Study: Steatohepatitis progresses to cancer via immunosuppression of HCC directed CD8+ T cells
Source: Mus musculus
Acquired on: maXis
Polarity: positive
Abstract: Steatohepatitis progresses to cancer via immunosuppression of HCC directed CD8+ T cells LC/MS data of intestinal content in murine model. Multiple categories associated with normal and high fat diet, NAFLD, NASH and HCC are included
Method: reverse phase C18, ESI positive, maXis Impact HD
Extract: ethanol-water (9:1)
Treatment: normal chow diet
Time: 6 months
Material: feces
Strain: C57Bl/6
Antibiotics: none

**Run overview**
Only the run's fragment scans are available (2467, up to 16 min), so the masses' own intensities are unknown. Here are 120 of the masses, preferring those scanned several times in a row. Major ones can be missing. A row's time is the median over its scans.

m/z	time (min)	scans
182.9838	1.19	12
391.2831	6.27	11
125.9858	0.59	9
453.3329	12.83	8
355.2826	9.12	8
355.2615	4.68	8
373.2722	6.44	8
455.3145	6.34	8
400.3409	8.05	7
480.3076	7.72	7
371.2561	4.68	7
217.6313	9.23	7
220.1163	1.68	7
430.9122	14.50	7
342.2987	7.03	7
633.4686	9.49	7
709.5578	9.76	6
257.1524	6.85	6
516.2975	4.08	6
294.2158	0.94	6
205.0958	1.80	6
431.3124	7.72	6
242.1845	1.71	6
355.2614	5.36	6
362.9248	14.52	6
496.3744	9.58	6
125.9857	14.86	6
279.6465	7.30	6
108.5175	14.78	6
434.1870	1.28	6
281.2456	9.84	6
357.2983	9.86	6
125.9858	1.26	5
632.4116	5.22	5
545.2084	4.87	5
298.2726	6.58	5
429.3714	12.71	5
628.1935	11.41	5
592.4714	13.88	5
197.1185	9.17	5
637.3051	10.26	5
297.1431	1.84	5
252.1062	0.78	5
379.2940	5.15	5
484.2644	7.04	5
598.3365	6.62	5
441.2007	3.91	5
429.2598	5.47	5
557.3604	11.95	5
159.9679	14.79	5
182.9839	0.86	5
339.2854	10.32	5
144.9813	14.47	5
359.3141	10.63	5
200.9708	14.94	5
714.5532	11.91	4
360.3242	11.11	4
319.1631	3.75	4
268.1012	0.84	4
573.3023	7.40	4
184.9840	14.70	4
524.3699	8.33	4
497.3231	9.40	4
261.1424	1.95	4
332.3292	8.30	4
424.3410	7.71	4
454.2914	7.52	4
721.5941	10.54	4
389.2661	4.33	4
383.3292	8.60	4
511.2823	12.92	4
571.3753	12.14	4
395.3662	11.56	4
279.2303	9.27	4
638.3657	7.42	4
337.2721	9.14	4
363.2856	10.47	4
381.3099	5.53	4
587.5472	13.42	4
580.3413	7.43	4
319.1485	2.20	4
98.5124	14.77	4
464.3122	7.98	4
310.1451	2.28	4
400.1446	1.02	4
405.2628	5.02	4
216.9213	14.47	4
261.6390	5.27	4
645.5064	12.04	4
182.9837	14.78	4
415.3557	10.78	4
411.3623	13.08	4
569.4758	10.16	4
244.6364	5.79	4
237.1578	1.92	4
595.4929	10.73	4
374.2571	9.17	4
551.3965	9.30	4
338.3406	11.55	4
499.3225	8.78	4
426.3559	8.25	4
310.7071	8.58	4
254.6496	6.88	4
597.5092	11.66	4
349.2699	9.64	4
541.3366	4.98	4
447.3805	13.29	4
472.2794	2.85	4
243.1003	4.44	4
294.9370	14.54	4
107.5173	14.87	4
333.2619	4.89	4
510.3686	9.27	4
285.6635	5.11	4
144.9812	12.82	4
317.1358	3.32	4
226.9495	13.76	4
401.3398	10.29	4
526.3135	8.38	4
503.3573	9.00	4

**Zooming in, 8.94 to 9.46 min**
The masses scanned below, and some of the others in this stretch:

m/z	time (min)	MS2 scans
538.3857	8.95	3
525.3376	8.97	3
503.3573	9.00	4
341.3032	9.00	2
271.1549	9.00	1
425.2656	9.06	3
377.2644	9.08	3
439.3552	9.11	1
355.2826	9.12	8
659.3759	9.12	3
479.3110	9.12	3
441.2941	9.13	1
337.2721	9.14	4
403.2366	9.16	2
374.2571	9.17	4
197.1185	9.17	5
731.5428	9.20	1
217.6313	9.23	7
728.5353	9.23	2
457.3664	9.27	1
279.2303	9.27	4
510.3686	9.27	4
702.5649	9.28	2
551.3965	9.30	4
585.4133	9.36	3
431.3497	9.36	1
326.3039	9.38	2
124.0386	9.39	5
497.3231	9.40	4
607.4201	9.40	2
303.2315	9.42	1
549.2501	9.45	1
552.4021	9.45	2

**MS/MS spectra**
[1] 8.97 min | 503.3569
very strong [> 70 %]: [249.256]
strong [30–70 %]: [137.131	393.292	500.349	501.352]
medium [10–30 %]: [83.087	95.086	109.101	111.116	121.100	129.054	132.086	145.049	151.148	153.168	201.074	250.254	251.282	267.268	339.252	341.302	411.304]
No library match. No confident formula. Losses from the precursor: C6H10O5 to 341.302. Low-mass fragments fit 151.148 C11H19+, 111.116 C8H15+, 95.086 C7H11+.

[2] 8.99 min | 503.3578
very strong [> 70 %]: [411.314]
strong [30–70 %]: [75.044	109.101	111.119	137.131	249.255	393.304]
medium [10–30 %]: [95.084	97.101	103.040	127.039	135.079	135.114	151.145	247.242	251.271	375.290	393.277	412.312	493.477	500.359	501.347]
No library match. No confident formula. Low-mass fragments fit 97.101 C7H13+, 75.044 C3H7O2+.

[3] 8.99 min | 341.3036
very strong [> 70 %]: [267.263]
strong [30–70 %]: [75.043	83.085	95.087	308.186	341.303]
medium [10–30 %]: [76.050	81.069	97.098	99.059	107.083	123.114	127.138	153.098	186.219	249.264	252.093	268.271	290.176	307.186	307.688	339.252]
The ion is C21H41O3+. Much of the strong signal is not assigned to this ion.

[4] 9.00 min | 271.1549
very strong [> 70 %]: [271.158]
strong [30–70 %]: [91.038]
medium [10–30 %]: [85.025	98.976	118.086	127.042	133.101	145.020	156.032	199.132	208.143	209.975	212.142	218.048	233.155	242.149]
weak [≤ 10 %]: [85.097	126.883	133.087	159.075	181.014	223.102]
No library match. No confident formula. Low-mass fragments fit 118.086 C5H12NO2+, 91.038 C3H7O3+.

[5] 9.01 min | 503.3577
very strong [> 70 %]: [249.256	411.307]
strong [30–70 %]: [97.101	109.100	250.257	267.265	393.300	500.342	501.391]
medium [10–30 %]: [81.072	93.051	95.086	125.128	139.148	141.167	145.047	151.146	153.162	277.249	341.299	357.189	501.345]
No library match. No confident formula. Low-mass fragments fit 153.162 C11H21+, 139.148 C10H19+, 97.101 C7H13+, 95.086 C7H11+.

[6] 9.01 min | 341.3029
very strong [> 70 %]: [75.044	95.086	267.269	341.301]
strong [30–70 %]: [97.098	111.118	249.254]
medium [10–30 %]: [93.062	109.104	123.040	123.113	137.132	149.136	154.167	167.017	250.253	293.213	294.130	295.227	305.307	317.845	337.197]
Best ion formula, uncertain: C21H41O3+.

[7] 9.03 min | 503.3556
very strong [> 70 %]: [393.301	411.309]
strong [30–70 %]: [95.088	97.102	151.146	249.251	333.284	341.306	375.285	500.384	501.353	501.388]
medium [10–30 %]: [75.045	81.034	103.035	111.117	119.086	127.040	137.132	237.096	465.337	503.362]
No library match. Ranked ion formulas (unconfirmed): C27H51O8+ 0.33. Losses from the precursor: C6H10O5 to 341.306. Low-mass fragments fit 137.132 C10H17+, 111.117 C8H15+, 97.102 C7H13+, 75.045 C3H7O2+.

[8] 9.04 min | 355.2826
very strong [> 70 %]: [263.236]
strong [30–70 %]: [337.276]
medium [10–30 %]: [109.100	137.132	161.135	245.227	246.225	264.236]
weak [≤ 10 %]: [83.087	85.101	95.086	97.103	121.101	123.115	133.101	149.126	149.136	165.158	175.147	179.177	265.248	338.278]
Level 3: C21H38O4 | [M+H]+ | MG 18:2 or isomer.
Annotated peaks: 337.276: C21H37O3+ loss of H2O | 265.248: C18H33O+ loss of C3H6O3 | 263.236: C18H31O+ loss of C3H8O3 | 245.227: C18H29+ | 179.177: C13H23+ | 175.147: C13H19+ | 137.132: C10H17+ | 133.101: C10H13+ | 123.115: C9H15+ | 121.101: C9H13+ | 109.100: C8H13+ | 95.086: C7H11+ | 85.101: C6H13+

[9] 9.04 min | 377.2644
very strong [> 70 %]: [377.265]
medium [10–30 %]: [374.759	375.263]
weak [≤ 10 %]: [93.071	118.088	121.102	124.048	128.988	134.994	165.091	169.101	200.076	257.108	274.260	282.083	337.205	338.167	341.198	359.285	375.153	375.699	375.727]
Appears at about the same time as scan 8, and together they fit one molecule, C21H38O4, as [M+H]+ there and [M+Na]+ here. That would make the ion C21H38NaO4+.

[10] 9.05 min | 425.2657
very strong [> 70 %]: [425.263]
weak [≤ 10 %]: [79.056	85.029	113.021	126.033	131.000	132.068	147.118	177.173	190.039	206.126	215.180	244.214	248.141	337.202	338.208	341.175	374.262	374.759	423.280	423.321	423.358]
Best ion formula, uncertain: C20H42O7P+. This scan alone may not settle the call.

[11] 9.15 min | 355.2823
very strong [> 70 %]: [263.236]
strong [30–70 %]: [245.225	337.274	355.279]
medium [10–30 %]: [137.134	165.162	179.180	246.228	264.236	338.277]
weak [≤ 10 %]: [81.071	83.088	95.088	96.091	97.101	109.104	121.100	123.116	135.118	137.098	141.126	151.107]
C21H38O4, [M+H]+: MG 18:2 or an isomer (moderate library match).
Annotated peaks: 355.279: C21H39O4+ (precursor) | 337.274: C21H37O3+ loss of H2O | 263.236: C18H31O+ loss of C3H8O3 | 245.225: C18H29+ | 179.180: C13H23+ | 165.162: C12H21+ | 141.126: C9H17O+ | 123.116: C9H15+ | 121.100: C9H13+ | 97.101: C7H13+ | 81.071: C6H9+

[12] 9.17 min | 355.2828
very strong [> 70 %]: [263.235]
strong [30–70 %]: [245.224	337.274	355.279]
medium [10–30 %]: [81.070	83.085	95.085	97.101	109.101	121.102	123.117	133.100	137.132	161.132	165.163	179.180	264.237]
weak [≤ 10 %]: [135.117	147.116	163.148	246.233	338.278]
[M+H]+ of MG 18:2, C21H38O4; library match, given at the level the spectrum supports. Double-bond position and branching are not determined.
Annotated peaks: 355.279: C21H39O4+ (precursor) | 337.274: C21H37O3+ loss of H2O | 263.235: C18H31O+ loss of C3H8O3 | 245.224: C18H29+ | 179.180: C13H23+ | 165.163: C12H21+ | 163.148: C12H19+ | 161.132: C12H17+ | 147.116: C11H15+ | 137.132: C10H17+ | 135.117: C10H15+ | 133.100: C10H13+ | 123.117: C9H15+ | 121.102: C9H13+ | 109.101: C8H13+ | 97.101: C7H13+ | 95.085: C7H11+ | 83.085: C6H11+ | 81.070: C6H9+

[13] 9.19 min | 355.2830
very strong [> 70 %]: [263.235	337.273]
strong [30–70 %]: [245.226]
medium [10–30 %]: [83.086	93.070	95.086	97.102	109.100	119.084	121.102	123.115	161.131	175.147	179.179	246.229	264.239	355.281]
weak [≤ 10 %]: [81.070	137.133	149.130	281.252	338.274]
Lipid MG 18:2 (C21H38O4, [M+H]+), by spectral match. Compound class: monoacylglycerol.
Annotated peaks: 355.281: C21H39O4+ (precursor) | 337.273: C21H37O3+ loss of H2O | 263.235: C18H31O+ loss of C3H8O3 | 245.226: C18H29+ | 179.179: C13H23+ | 175.147: C13H19+ | 161.131: C12H17+ | 137.133: C10H17+ | 123.115: C9H15+ | 121.102: C9H13+ | 119.084: C9H11+ | 109.100: C8H13+ | 97.102: C7H13+ | 95.086: C7H11+ | 93.070: C7H9+ | 83.086: C6H11+ | 81.070: C6H9+

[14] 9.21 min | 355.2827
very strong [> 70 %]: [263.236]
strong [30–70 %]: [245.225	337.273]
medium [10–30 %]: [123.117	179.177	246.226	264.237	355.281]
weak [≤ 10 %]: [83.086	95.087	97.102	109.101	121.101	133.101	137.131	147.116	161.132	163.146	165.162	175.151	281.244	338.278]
Lipid MG 18:2 (C21H38O4, [M+H]+), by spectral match.
Annotated peaks: 355.281: C21H39O4+ (precursor) | 337.273: C21H37O3+ loss of H2O | 281.244: C18H33O2+ loss of C3H6O2 | 263.236: C18H31O+ loss of C3H8O3 | 245.225: C18H29+ | 179.177: C13H23+ | 165.162: C12H21+ | 163.146: C12H19+ | 161.132: C12H17+ | 147.116: C11H15+ | 137.131: C10H17+ | 133.101: C10H13+ | 123.117: C9H15+ | 121.101: C9H13+ | 109.101: C8H13+ | 97.102: C7H13+ | 95.087: C7H11+ | 83.086: C6H11+

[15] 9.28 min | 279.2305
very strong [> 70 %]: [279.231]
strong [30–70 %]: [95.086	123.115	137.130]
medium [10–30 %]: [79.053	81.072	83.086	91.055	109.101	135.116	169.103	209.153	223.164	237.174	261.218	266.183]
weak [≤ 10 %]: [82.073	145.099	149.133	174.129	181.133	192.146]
The ion is C18H31O2+. Estimated probability 1.00. Class: Fatty Acyls.
Annotated peaks: 279.231: C18H31O2+ (precursor) | 261.218: C18H29O+ loss of H2O | 209.153: C13H21O2+ loss of C5H10 | 149.133: C11H17+ | 145.099: C11H13+ | 137.130: C10H17+ | 135.116: C10H15+ | 123.115: C9H15+ | 109.101: C8H13+ | 95.086: C7H11+ | 91.055: C7H7+ | 83.086: C6H11+ | 79.053: C6H7+

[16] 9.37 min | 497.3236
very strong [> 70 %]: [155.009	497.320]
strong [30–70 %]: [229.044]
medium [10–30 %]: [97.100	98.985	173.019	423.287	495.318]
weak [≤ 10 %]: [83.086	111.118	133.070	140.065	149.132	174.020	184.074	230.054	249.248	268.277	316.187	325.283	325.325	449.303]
Probably LPG O-18:1, C24H49O8P, as [M+H]+. Estimated probability 0.86.
Annotated peaks: 497.320: C24H50O8P+ (precursor) | 449.303: C23H46O6P+ loss of CH4O2 | 423.287: C21H44O6P+ loss of C3H6O2 | 229.044: C6H14O7P+ | 173.019: C3H10O6P+ | 155.009: C3H8O5P+ | 149.132: C11H17+ | 111.118: C8H15+ | 98.985: H4O4P+ | 97.100: C7H13+ | 83.086: C6H11+

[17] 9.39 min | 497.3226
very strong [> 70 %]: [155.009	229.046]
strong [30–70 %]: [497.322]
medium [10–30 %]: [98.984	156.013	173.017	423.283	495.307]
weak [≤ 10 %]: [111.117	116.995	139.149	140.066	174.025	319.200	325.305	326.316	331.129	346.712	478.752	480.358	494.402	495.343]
Probably LPG O-18:1, C24H49O8P, as [M+H]+. Estimated probability 0.86.
Annotated peaks: 497.322: C24H50O8P+ (precursor) | 423.283: C21H44O6P+ loss of C3H6O2 | 325.305: C21H41O2+ | 155.009: C3H8O5P+ | 139.149: C10H19+ | 111.117: C8H15+ | 98.984: H4O4P+

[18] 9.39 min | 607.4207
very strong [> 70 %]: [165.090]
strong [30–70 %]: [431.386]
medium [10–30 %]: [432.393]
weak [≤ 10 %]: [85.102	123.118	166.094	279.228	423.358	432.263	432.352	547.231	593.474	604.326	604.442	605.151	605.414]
Ion C35H59O8+, likely [M+H]+ of C35H58O8; structure open. Estimated probability 0.76.
Structure candidates for C35H58O8 [M+H]+, most likely first: 0.20 Cc1c(C)c2c(c(C)c1OC1OC(C(=O)O)C(O)C(O)C1O)CCC(C)(CCCC(C)CCCC(C)CCCC(C)C)O2 (in silico) | 0.80 something else
Annotated peaks: 431.386: C29H51O2+ | 423.358: C30H47O+ | 279.228: C18H31O2+ | 165.090: C10H13O2+ | 85.102: C6H13+

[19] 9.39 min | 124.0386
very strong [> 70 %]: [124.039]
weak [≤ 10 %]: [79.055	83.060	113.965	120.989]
Best ion formula, uncertain: C6H6NO2+.

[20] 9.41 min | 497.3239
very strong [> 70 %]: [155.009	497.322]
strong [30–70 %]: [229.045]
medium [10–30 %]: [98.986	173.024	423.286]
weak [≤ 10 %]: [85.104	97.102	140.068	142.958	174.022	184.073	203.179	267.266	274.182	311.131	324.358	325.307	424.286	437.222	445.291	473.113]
Probably LPG O-18:1, C24H49O8P, as [M+H]+. Estimated probability 0.86.
Annotated peaks: 497.322: C24H50O8P+ (precursor) | 445.291: C20H46O8P+ loss of C4H4 | 423.286: C21H44O6P+ loss of C3H6O2 | 325.307: C21H41O2+ | 267.266: C18H35O+ | 229.045: C6H14O7P+ | 203.179: C15H23+ | 155.009: C3H8O5P+ | 97.102: C7H13+

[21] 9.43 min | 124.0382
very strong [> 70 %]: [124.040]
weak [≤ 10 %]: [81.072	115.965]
Best ion formula, uncertain: C6H6NO2+. This scan alone may not settle the call.

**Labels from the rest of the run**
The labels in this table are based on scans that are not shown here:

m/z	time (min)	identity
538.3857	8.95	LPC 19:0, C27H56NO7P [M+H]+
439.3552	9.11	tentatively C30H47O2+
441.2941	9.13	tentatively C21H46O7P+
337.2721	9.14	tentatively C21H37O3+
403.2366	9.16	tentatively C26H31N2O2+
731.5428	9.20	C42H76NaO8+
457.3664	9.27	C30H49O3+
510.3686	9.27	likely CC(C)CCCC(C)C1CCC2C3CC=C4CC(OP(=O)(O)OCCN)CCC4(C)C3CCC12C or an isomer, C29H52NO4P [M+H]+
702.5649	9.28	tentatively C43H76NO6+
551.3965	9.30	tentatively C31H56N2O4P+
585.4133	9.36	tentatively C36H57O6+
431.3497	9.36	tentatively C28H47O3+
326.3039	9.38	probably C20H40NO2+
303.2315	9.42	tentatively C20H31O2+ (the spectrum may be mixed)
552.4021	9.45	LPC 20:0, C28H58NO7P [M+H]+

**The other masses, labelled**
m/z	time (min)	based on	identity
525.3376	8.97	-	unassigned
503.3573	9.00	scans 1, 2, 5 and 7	unassigned
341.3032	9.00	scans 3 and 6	probably C21H41O3+ (the spectrum may be mixed)
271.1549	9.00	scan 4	unassigned
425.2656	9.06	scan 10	tentatively C20H42O7P+
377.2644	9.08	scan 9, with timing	probably [M+Na]+ of the molecule that gives 355.2826 (putatively MG 18:2)
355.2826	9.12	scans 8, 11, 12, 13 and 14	putatively MG 18:2, C21H38O4 [M+H]+
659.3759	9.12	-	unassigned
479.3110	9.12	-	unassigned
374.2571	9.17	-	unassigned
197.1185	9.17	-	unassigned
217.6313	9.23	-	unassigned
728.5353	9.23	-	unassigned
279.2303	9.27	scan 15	C18H31O2+
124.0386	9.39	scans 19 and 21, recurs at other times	tentatively C6H6NO2+ (perhaps background, or a peak's tail)
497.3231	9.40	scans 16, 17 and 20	likely LPG O-18:1, C24H49O8P [M+H]+
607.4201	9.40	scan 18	probably C35H58O8 [M+H]+
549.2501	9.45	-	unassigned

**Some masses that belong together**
- At 9.12 min, 2 masses probably come from one molecule, putatively MG 18:2 (C21H38O4): 355.2826 [M+H]+ and 377.2644 [M+Na]+.